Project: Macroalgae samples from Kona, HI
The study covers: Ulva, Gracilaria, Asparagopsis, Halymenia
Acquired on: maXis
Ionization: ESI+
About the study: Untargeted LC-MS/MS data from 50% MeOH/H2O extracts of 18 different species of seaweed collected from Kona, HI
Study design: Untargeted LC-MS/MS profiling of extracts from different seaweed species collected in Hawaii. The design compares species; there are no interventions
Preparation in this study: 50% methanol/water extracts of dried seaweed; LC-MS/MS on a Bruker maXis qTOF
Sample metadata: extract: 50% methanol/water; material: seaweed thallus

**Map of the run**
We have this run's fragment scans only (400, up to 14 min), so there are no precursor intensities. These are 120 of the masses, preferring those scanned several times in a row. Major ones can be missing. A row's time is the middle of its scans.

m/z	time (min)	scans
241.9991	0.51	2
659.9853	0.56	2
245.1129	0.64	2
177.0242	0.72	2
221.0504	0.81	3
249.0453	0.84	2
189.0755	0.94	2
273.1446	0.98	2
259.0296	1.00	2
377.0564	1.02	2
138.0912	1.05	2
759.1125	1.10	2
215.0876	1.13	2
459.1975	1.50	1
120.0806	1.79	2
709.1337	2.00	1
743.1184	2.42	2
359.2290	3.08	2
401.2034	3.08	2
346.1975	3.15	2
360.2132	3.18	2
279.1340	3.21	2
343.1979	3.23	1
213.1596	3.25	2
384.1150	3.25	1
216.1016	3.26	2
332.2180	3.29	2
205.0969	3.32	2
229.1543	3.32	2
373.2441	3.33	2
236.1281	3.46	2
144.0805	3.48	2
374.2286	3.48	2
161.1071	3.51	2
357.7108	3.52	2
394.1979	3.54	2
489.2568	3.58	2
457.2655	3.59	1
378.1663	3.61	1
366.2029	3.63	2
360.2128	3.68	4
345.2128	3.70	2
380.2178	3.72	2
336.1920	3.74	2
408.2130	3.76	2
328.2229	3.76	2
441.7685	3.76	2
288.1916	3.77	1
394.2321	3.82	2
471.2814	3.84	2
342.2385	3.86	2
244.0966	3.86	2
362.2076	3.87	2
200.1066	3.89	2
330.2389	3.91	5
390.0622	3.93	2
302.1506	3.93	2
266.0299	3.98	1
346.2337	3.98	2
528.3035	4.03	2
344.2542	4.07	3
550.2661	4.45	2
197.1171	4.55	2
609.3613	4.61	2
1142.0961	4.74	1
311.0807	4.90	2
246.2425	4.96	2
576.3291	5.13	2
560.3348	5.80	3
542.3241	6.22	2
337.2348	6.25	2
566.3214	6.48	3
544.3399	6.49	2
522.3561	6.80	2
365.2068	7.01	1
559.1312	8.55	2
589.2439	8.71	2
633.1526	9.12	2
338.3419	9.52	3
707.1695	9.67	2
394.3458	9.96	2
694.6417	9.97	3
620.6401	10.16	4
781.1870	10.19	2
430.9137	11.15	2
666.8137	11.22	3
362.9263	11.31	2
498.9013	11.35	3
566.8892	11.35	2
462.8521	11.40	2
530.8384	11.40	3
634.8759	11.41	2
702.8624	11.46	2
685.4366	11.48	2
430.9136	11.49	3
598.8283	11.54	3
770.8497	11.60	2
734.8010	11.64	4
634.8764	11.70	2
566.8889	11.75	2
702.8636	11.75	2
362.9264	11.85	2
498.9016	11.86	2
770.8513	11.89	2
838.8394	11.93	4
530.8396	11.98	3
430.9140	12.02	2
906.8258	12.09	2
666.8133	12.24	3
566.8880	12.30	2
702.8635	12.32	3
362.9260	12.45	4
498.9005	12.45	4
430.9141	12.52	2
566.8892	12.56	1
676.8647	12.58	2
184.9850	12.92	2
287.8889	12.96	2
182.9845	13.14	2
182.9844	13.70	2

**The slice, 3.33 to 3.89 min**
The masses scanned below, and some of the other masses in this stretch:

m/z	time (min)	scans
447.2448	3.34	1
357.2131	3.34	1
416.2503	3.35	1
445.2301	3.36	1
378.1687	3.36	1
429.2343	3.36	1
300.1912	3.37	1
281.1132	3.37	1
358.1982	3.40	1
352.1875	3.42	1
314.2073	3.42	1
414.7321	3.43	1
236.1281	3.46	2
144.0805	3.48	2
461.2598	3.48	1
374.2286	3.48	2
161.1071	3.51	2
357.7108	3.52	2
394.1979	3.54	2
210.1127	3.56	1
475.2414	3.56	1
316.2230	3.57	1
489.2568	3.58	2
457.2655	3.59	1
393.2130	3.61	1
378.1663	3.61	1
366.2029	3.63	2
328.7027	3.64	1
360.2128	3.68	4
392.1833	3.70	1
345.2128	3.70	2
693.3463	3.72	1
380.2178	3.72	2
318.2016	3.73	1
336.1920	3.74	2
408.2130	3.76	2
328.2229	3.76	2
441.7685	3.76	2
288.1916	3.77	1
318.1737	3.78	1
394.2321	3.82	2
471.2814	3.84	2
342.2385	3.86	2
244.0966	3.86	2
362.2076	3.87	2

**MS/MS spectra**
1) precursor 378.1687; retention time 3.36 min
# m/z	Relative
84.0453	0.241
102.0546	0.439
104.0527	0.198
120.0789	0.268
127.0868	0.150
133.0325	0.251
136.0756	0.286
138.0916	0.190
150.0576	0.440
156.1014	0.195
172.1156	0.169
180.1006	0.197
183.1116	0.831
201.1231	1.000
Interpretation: Likely formula C15H27N3O6S ([M+H]+, ion C15H28N3O6S+). (p = 0.94).
Peaks: 201.1231: C9H17N2O3+ | 172.1156: C9H18NS+ | 156.1014: C8H14NO2+ | 150.0576: C5H12NO2S+ | 138.0916: C8H12NO+ | 136.0756: C8H10NO+ | 133.0325: C5H9O2S+ | 127.0868: C6H11N2O+ | 104.0527: C4H10NS+ | 102.0546: C4H8NO2+ | 84.0453: C4H6NO+
Candidates for C15H27N3O6S [M+H]+, with the chance of each: Glu-Val-Met, CSCCC(NC(=O)C(NC(=O)C(N)CCC(=O)O)C(C)C)C(=O)O 0.53 | not listed 0.47

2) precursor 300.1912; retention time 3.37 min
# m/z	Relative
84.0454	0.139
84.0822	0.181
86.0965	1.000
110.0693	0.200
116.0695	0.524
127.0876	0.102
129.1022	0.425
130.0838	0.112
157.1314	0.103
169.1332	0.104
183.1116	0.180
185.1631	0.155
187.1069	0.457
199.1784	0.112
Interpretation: Ion formula probably C14H26N3O4+. (p = 0.56). Class: Carboxylic acids and derivatives.
Peaks: 187.1069: C8H15N2O3+ | 169.1332: C9H17N2O+ | 129.1022: C6H13N2O+ | 86.0965: C5H12N+
Candidates for C14H25N3O4 [M+H]+, with the chance of each: Leu-Ala-Pro, CC(C)CC(N)C(=O)NC(C)C(=O)N1CCCC1C(=O)O 0.39 | Ile-Ala-Pro, CCC(C)C(N)C(=O)NC(C)C(=O)N1CCCC1C(=O)O 0.04 | not listed 0.57

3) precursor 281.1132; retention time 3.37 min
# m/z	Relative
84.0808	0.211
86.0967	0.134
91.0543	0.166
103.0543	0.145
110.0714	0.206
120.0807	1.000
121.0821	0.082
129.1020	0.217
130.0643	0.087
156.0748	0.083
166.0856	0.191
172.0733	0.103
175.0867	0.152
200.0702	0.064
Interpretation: [M+H]+ of C13H16N2O5; probably Asp-Phe, NC(CC(=O)O)C(=O)NC(Cc1ccccc1)C(=O)O or a near isomer. (p = 0.82). Class: Carboxylic acids and derivatives.
Peaks: 200.0702: C12H10NO2+ | 175.0867: C10H11N2O+ | 166.0856: C9H12NO2+ | 130.0643: C9H8N+ | 129.1020: C6H13N2O+ | 120.0807: C8H10N+ | 103.0543: C8H7+ | 91.0543: C7H7+ | 86.0967: C5H12N+ | 84.0808: C5H10N+

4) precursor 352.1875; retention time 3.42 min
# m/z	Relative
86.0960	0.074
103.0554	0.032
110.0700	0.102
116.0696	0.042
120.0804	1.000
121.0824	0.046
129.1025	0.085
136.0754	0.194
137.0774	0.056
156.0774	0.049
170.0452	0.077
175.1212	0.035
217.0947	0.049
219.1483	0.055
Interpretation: Tentatively Phe-Ser-Val, CC(C)C(NC(=O)C(CO)NC(=O)C(N)Cc1ccccc1)C(=O)O or a related isomer (C17H25N3O5, [M+H]+). (p = 0.50).
Peaks: 219.1483: C13H19N2O+ | 170.0452: C7H8NO4+ | 156.0774: C6H10N3O2+ | 136.0754: C8H10NO+ | 129.1025: C6H13N2O+ | 120.0804: C8H10N+ | 116.0696: C5H10NO2+ | 86.0960: C5H12N+

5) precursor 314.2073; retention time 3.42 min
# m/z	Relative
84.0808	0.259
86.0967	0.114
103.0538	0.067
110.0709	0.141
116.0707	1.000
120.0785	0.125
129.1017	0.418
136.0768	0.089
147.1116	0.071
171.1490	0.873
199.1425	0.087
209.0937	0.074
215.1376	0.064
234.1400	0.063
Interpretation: Tentatively Val-Val-Pro, CC(C)C(N)C(=O)NC(C(=O)N1CCCC1C(=O)O)C(C)C or a related isomer (C15H27N3O4, [M+H]+). (p = 0.64). Class: Carboxylic acids and derivatives.
Peaks: 171.1490: C9H19N2O+ | 129.1017: C6H13N2O+ | 116.0707: C5H10NO2+ | 110.0709: C5H8N3+ | 103.0538: C8H7+ | 86.0967: C5H12N+ | 84.0808: C5H10N+

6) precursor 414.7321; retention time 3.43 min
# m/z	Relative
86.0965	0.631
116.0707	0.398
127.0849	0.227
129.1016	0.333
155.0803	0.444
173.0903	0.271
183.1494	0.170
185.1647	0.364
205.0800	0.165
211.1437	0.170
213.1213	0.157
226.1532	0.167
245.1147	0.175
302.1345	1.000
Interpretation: Low-mass fragments fit 116.0707 C5H10NO2+, 86.0965 C5H12N+.

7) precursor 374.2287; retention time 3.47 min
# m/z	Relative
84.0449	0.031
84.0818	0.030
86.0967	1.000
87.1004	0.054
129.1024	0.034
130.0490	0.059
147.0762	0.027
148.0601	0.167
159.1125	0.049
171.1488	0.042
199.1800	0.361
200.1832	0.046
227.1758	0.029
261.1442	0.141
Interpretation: Tentatively Ile-Ile-Glu, CCC(C)C(N)C(=O)NC(C(=O)NC(CCC(=O)O)C(=O)O)C(C)CC or a related isomer (C17H31N3O6, [M+H]+). (p = 0.51).
Peaks: 261.1442: C11H21N2O5+ | 199.1800: C11H23N2O+ | 171.1488: C9H19N2O+ | 159.1125: C7H15N2O2+ | 148.0601: C5H10NO4+ | 130.0490: C5H8NO3+ | 86.0967: C5H12N+
Candidates for C17H31N3O6 [M+H]+, with the chance of each: Ile-Ile-Glu, CCC(C)C(N)C(=O)NC(C(=O)NC(CCC(=O)O)C(=O)O)C(C)CC 0.16 | Leu-Leu-Glu, CC(C)CC(N)C(=O)NC(CC(C)C)C(=O)NC(CCC(=O)O)C(=O)O 0.10 | Ile-Leu-Glu, CCC(C)C(N)C(=O)NC(CC(C)C)C(=O)NC(CCC(=O)O)C(=O)O 0.07 | Leu-Ile-Glu, CCC(C)C(NC(=O)C(N)CC(C)C)C(=O)NC(CCC(=O)O)C(=O)O 0.05 | not listed 0.62

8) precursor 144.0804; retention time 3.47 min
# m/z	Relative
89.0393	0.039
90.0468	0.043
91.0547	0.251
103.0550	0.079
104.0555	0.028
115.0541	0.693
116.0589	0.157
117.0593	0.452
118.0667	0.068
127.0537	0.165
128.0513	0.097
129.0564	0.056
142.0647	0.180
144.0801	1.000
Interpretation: The ion is C10H10N+. (p = 1.00). Class: Indoles and derivatives.
Peaks: 144.0801: precursor | 127.0537: C10H7+ | 115.0541: C9H7+ | 103.0550: C8H7+ | 91.0547: C7H7+ | 89.0393: C7H5+

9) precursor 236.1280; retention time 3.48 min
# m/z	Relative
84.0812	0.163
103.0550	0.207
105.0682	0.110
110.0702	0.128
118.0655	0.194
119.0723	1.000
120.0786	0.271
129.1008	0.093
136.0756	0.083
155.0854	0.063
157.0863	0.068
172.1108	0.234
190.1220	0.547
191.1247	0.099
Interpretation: Likely formula C13H17NO3 ([M+H]+, ion C13H18NO3+). (p = 0.96). Class: Carboxylic acids and derivatives.
Peaks: 190.1220: C12H16NO+ | 157.0863: C8H13O3+ | 155.0854: C12H11+ | 136.0756: C8H10NO+ | 119.0723: C8H9N+• | 118.0655: C8H8N+ | 103.0550: C8H7+ | 84.0812: C5H10N+
Candidates for C13H17NO3 [M+H]+, with the chance of each: CC(=O)C(C)NC(Cc1ccccc1)C(=O)O (in silico) 0.17 | not listed 0.83

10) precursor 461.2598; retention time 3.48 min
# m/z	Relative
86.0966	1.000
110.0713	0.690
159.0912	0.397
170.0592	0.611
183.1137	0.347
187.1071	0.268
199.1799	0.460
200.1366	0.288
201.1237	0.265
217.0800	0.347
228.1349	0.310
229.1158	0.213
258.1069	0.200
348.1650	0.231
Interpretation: Low-mass fragments fit 159.0912 C10H11N2+, 110.0713 C5H8N3+, 86.0966 C5H12N+.

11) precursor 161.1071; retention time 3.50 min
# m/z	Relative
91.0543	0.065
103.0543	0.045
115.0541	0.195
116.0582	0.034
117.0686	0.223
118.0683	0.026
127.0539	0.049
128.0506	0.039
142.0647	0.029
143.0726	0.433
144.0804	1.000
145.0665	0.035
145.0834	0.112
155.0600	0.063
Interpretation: [M+H]+ of C10H12N2, probably Tryptamine, NCCc1c[nH]c2ccccc12. (p = 0.83). Class: Indoles and derivatives.
Peaks: 144.0804: C10H10N+ | 143.0726: C10H9N+• | 115.0541: C9H7+ | 103.0543: C8H7+ | 91.0543: C7H7+
Candidates for C10H12N2 [M+H]+, with the chance of each: Tryptamine, NCCc1c[nH]c2ccccc12 0.83 | not listed 0.17

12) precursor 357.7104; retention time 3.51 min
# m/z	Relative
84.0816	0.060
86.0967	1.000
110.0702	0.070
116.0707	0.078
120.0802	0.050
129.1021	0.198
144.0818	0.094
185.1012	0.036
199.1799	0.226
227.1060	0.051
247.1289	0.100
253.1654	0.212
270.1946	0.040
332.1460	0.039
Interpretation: Low-mass fragments fit 129.1021 C6H13N2O+, 116.0707 C5H10NO2+, 86.0967 C5H12N+.

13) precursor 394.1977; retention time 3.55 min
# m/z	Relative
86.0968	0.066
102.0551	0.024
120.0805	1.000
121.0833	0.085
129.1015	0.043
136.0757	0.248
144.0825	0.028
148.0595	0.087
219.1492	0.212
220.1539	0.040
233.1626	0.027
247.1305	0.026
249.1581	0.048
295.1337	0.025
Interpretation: Tentatively Val-Phe-Glu, CC(C)C(N)C(=O)NC(Cc1ccccc1)C(=O)NC(CCC(=O)O)C(=O)O or a related isomer (C19H27N3O6, [M+H]+). (p = 0.66).
Peaks: 219.1492: C13H19N2O+ | 148.0595: C5H10NO4+ | 136.0757: C8H10NO+ | 129.1015: C6H13N2O+ | 120.0805: C8H10N+ | 86.0968: C5H12N+

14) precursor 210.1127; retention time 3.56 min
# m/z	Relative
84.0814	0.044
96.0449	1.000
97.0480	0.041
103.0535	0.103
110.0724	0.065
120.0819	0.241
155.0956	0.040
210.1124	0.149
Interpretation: Ion formula probably C11H16NO3+. (p = 0.65).
Peaks: 210.1124: precursor | 103.0535: C8H7+ | 96.0449: C5H6NO+ | 84.0814: C5H10N+

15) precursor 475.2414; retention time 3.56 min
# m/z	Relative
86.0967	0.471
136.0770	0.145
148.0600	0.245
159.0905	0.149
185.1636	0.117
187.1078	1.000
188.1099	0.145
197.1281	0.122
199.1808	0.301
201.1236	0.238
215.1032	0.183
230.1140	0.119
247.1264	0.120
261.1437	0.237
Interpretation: Low-mass fragments fit 86.0967 C5H12N+.

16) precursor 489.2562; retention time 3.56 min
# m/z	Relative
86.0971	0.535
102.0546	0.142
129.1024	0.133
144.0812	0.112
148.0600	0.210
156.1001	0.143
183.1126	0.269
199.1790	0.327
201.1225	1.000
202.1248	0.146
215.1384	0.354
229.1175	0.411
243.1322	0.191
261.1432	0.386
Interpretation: Low-mass fragments fit 144.0812 C10H10N+, 129.1024 C6H13N2O+, 102.0546 C4H8NO2+.

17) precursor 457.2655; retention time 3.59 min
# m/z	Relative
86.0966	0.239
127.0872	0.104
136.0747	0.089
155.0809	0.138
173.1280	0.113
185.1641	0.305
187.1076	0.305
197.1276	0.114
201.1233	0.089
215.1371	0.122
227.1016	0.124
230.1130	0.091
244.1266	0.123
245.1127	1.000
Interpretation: Likely formula C21H36N4O7 ([M+H]+, ion C21H37N4O7+). (p = 0.72).
Peaks: 245.1127: C10H17N2O5+ | 230.1130: C9H16N3O4+ | 227.1016: C10H15N2O4+ | 201.1233: C9H17N2O3+ | 197.1276: C10H17N2O2+ | 187.1076: C8H15N2O3+ | 185.1641: C10H21N2O+ | 173.1280: C8H17N2O2+ | 155.0809: C7H11N2O2+ | 136.0747: C8H10NO+ | 127.0872: C6H11N2O+ | 86.0966: C5H12N+

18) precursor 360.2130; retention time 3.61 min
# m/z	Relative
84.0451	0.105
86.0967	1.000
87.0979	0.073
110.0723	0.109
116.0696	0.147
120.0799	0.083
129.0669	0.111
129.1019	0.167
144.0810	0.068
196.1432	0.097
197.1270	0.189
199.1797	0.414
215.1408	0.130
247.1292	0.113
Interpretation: Likely formula C16H29N3O6 ([M+H]+, ion C16H30N3O6+). (p = 0.95).
Peaks: 247.1292: C10H19N2O5+ | 215.1408: C13H17N3+• | 199.1797: C11H23N2O+ | 144.0810: C10H10N+ | 129.1019: C6H13N2O+ | 120.0799: C8H10N+ | 116.0696: C5H10NO2+ | 86.0967: C5H12N+ | 84.0451: C4H6NO+

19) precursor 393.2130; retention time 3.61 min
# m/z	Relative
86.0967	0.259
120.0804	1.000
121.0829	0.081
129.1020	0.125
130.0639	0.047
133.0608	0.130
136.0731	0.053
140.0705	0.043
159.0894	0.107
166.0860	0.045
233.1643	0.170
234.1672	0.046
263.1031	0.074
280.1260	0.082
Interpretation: Tentatively Leu-Phe-Asn, CC(C)CC(N)C(=O)NC(Cc1ccccc1)C(=O)NC(CC(N)=O)C(=O)O or a related isomer (C19H28N4O5, [M+H]+). (p = 0.51).
Peaks: 263.1031: C13H15N2O4+ | 233.1643: C14H21N2O+ | 166.0860: C9H12NO2+ | 140.0705: C7H10NO2+ | 133.0608: C4H9N2O3+ | 129.1020: C6H13N2O+ | 120.0804: C8H10N+ | 86.0967: C5H12N+
Candidates for C19H28N4O5 [M+H]+, with the chance of each: Leu-Phe-Asn, CC(C)CC(N)C(=O)NC(Cc1ccccc1)C(=O)NC(CC(N)=O)C(=O)O 0.07 | Ile-Phe-Asn, CCC(C)C(N)C(=O)NC(Cc1ccccc1)C(=O)NC(CC(N)=O)C(=O)O 0.04 | not listed 0.89

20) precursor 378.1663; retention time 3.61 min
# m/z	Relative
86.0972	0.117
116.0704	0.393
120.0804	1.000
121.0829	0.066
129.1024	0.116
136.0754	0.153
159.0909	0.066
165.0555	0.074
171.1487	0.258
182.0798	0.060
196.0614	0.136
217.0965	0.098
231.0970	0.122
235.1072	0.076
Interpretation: Likely formula C18H23N3O6 ([M+H]+, ion C18H24N3O6+). (p = 0.73).
Peaks: 235.1072: C12H15N2O3+ | 231.0970: C9H15N2O5+ | 217.0965: C12H13N2O2+ | 171.1487: C9H19N2O+ | 165.0555: C9H9O3+ | 159.0909: C10H11N2+ | 136.0754: C8H10NO+ | 129.1024: C6H13N2O+ | 120.0804: C8H10N+ | 116.0704: C5H10NO2+ | 86.0972: C5H12N+
Candidates for C18H23N3O6 [M+H]+, with the chance of each: Phe-Asp-Pro, NC(Cc1ccccc1)C(=O)NC(CC(=O)O)C(=O)N1CCCC1C(=O)O 0.20 | Asp-Phe-Pro, NC(CC(=O)O)C(=O)NC(Cc1ccccc1)C(=O)N1CCCC1C(=O)O 0.12 | not listed 0.68

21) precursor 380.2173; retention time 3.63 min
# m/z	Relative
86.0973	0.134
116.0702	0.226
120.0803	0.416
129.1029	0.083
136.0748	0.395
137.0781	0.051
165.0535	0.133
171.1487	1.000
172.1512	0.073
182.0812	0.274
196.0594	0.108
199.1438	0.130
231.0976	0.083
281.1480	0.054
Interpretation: Likely formula C19H29N3O5 ([M+H]+, ion C19H30N3O5+). (p = 0.79).
Peaks: 231.0976: C9H15N2O5+ | 199.1438: C10H19N2O2+ | 196.0594: C9H10NO4+ | 182.0812: C9H12NO3+ | 171.1487: C9H19N2O+ | 165.0535: C7H7N3O2+• | 136.0748: C8H10NO+ | 129.1029: C6H13N2O+ | 120.0803: C8H10N+ | 116.0702: C5H10NO2+ | 86.0973: C5H12N+
Candidates for C19H29N3O5 [M+H]+, with the chance of each: Val-Val-Tyr, CC(C)C(N)C(=O)NC(C(=O)NC(Cc1ccc(O)cc1)C(=O)O)C(C)C 0.22 | CCC(C)C(N)C(=O)NC(C)(C)C(=O)NC(Cc1ccc(O)cc1)C(=O)O (in silico) 0.05 | not listed 0.73

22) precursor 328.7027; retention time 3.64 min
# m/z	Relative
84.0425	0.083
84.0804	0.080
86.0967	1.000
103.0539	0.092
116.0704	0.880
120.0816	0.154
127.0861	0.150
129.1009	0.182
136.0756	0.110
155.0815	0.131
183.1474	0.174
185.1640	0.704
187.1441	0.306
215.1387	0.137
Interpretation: Low-mass fragments fit 116.0704 C5H10NO2+, 103.0539 C8H7+, 86.0967 C5H12N+, 84.0804 C5H10N+.

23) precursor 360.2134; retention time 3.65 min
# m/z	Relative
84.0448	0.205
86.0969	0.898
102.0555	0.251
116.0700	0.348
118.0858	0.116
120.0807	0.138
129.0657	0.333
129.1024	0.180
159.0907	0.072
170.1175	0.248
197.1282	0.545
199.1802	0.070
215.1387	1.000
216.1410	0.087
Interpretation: Likely formula C16H29N3O6 ([M+H]+, ion C16H30N3O6+). (p = 0.97).
Peaks: 215.1387: C10H19N2O3+ | 199.1802: C11H23N2O+ | 197.1282: C10H17N2O2+ | 170.1175: C9H16NO2+ | 159.0907: C10H11N2+ | 129.1024: C6H13N2O+ | 129.0657: C5H9N2O2+ | 120.0807: C8H10N+ | 118.0858: C5H12NO2+ | 116.0700: C5H10NO2+ | 102.0555: C4H8NO2+ | 86.0969: C5H12N+ | 84.0448: C4H6NO+
Candidates for C16H29N3O6 [M+H]+, with the chance of each: Glu-Ile-Val, CCC(C)C(NC(=O)C(N)CCC(=O)O)C(=O)NC(C(=O)O)C(C)C 0.12 | Glu-Leu-Val, CC(C)CC(NC(=O)C(N)CCC(=O)O)C(=O)NC(C(=O)O)C(C)C 0.08 | not listed 0.80

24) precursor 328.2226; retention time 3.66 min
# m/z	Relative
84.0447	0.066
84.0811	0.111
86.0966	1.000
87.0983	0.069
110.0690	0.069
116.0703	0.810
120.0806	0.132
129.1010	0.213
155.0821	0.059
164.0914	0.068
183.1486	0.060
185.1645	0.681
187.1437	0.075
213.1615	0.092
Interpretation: Likely formula C16H29N3O4 ([M+H]+, ion C16H30N3O4+). (p = 0.92). Class: Carboxylic acids and derivatives.
Peaks: 187.1437: C9H19N2O2+ | 185.1645: C10H21N2O+ | 183.1486: C10H19N2O+ | 164.0914: C6H14NO4+ | 155.0821: C7H11N2O2+ | 120.0806: C8H10N+ | 116.0703: C5H10NO2+ | 86.0966: C5H12N+ | 84.0811: C5H10N+ | 84.0447: C4H6NO+
Candidates for C16H29N3O4 [M+H]+, with the chance of each: Ile-Val-Pro, CCC(C)C(N)C(=O)NC(C(=O)N1CCCC1C(=O)O)C(C)C 0.10 | Val-Ile-Pro, CCC(C)C(NC(=O)C(N)C(C)C)C(=O)N1CCCC1C(=O)O 0.08 | Leu-Val-Pro, CC(C)CC(N)C(=O)NC(C(=O)N1CCCC1C(=O)O)C(C)C 0.06 | Val-Leu-Pro, CC(C)CC(NC(=O)C(N)C(C)C)C(=O)N1CCCC1C(=O)O 0.04 | not listed 0.72

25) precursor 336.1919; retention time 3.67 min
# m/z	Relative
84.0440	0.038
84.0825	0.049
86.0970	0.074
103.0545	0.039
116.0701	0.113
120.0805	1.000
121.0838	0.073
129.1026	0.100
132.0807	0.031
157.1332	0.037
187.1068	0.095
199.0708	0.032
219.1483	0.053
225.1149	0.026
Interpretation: Likely formula C17H25N3O4 ([M+H]+, ion C17H26N3O4+). (p = 0.95).
Peaks: 219.1483: C13H19N2O+ | 187.1068: C8H15N2O3+ | 129.1026: C6H13N2O+ | 120.0805: C8H10N+ | 116.0701: C5H10NO2+ | 86.0970: C5H12N+
Candidates for C17H25N3O4 [M+H]+, with the chance of each: Phe-Leu-Gly, CC(C)CC(NC(=O)C(N)Cc1ccccc1)C(=O)NCC(=O)O 0.11 | Phe-Ile-Gly, CCC(C)C(NC(=O)C(N)Cc1ccccc1)C(=O)NCC(=O)O 0.10 | not listed 0.79

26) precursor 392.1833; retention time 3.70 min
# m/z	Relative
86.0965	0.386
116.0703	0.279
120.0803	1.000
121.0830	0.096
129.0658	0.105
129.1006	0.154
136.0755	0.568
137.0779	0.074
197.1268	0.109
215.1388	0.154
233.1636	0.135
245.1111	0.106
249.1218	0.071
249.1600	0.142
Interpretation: Low-mass fragments fit 136.0755 C8H10NO+, 129.0658 C5H9N2O2+, 120.0803 C8H10N+, 116.0703 C5H10NO2+, 86.0965 C5H12N+.

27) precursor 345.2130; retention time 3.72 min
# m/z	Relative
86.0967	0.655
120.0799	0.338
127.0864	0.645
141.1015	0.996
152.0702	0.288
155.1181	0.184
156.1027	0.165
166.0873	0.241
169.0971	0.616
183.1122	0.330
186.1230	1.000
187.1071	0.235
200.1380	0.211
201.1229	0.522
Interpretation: Likely formula C15H28N4O5 ([M+H]+, ion C15H29N4O5+). (p = 0.97).
Peaks: 201.1229: C9H17N2O3+ | 187.1071: C8H15N2O3+ | 186.1230: C8H16N3O2+ | 183.1122: C9H15N2O2+ | 169.0971: C8H13N2O2+ | 156.1027: C8H14NO2+ | 155.1181: C8H15N2O+ | 152.0702: C8H10NO2+ | 141.1015: C7H13N2O+ | 127.0864: C6H11N2O+ | 120.0799: C8H10N+ | 86.0967: C5H12N+
Candidates for C15H28N4O5 [M+H]+, with the chance of each: Asn-Val-Leu, CC(C)CC(NC(=O)C(NC(=O)C(N)CC(N)=O)C(C)C)C(=O)O 0.19 | Asn-Val-Ile, CCC(C)C(NC(=O)C(NC(=O)C(N)CC(N)=O)C(C)C)C(=O)O 0.05 | not listed 0.76

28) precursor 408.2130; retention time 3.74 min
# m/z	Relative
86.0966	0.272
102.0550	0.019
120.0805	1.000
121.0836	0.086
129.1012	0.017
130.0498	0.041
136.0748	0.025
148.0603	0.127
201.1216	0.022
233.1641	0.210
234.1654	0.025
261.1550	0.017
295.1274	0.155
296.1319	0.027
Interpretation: Likely formula C20H29N3O6 ([M+H]+, ion C20H30N3O6+). (p = 0.98). Class: Polypeptides.
Peaks: 233.1641: C14H21N2O+ | 148.0603: C5H10NO4+ | 130.0498: C5H8NO3+ | 120.0805: C8H10N+ | 86.0966: C5H12N+
Candidates for C20H29N3O6 [M+H]+, with the chance of each: Leu-Phe-Glu, CC(C)CC(N)C(=O)NC(Cc1ccccc1)C(=O)NC(CCC(=O)O)C(=O)O 0.28 | Ile-Phe-Glu, CCC(C)C(N)C(=O)NC(Cc1ccccc1)C(=O)NC(CCC(=O)O)C(=O)O 0.17 | not listed 0.55

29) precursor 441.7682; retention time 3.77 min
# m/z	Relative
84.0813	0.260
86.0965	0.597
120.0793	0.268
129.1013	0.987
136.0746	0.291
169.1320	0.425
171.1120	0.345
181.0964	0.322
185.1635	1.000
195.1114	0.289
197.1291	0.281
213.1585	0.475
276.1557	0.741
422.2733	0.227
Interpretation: Low-mass fragments fit 86.0965 C5H12N+, 84.0813 C5H10N+.

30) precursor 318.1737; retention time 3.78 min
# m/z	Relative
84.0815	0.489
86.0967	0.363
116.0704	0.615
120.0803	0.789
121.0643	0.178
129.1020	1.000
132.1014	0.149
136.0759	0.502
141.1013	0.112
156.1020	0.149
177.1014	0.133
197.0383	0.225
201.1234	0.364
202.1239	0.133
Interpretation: Low-mass fragments fit 156.1020 C8H14NO2+, 129.1020 C6H13N2O+, 120.0803 C8H10N+, 116.0704 C5H10NO2+, 86.0967 C5H12N+.

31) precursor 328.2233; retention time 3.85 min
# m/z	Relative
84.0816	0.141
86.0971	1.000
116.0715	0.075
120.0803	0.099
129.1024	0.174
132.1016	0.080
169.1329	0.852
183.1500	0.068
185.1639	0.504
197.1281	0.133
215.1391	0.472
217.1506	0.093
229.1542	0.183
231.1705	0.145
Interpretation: Likely formula C16H29N3O4 ([M+H]+, ion C16H30N3O4+). (p = 0.94).
Peaks: 231.1705: C11H23N2O3+ | 229.1542: C11H21N2O3+ | 215.1391: C10H19N2O3+ | 197.1281: C10H17N2O2+ | 185.1639: C10H21N2O+ | 183.1500: C10H19N2O+ | 169.1329: C9H17N2O+ | 132.1016: C6H14NO2+ | 129.1024: C6H13N2O+ | 120.0803: C8H10N+ | 116.0715: C5H10NO2+ | 86.0971: C5H12N+ | 84.0816: C5H10N+

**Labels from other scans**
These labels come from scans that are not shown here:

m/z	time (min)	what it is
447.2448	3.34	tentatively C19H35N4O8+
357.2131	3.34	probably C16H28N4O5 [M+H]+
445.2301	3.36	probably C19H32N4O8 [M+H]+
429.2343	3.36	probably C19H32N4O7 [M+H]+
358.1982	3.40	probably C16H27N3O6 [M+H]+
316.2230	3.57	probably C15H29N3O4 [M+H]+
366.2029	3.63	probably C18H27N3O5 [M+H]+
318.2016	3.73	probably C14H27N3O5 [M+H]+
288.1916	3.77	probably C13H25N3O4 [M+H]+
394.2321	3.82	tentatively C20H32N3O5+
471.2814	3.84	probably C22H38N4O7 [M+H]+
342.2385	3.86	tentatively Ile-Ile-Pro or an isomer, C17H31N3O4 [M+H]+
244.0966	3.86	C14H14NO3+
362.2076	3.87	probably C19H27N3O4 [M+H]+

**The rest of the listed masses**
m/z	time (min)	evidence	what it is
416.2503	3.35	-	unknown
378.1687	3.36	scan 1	probably C15H27N3O6S [M+H]+
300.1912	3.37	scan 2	tentatively C14H26N3O4+
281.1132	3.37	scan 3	likely Asp-Phe or an isomer, C13H16N2O5 [M+H]+
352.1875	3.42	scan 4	tentatively Phe-Ser-Val or an isomer, C17H25N3O5 [M+H]+
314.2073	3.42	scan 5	tentatively Val-Val-Pro or an isomer, C15H27N3O4 [M+H]+
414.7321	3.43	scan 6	unknown
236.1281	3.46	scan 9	probably C13H17NO3 [M+H]+
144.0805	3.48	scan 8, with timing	probably [M+H-NH3]+ of the molecule that gives 161.1071 (likely Tryptamine)
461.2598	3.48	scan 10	unknown
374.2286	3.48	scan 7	tentatively Ile-Ile-Glu or an isomer, C17H31N3O6 [M+H]+
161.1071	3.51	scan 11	likely Tryptamine, C10H12N2 [M+H]+
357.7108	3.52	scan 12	unknown
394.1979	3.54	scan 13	tentatively Val-Phe-Glu or an isomer, C19H27N3O6 [M+H]+
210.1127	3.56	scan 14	tentatively C11H16NO3+
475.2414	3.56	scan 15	unknown
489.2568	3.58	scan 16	unknown
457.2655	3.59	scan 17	probably C21H36N4O7 [M+H]+
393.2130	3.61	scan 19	tentatively Leu-Phe-Asn or an isomer, C19H28N4O5 [M+H]+
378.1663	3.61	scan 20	probably C18H23N3O6 [M+H]+
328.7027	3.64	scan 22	unknown
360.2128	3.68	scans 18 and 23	probably C16H29N3O6 [M+H]+
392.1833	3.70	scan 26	unknown
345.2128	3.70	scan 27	probably C15H28N4O5 [M+H]+
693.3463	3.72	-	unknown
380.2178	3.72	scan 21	probably C19H29N3O5 [M+H]+
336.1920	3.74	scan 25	probably C17H25N3O4 [M+H]+
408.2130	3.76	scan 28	probably C20H29N3O6 [M+H]+
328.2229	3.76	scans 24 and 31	probably C16H29N3O4 [M+H]+
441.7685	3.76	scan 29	unknown
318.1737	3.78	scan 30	unknown

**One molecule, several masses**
- At 3.51 min, 2 masses probably come from one molecule, likely Tryptamine (C10H12N2): 161.1071 [M+H]+ and 144.0805 [M+H-NH3]+.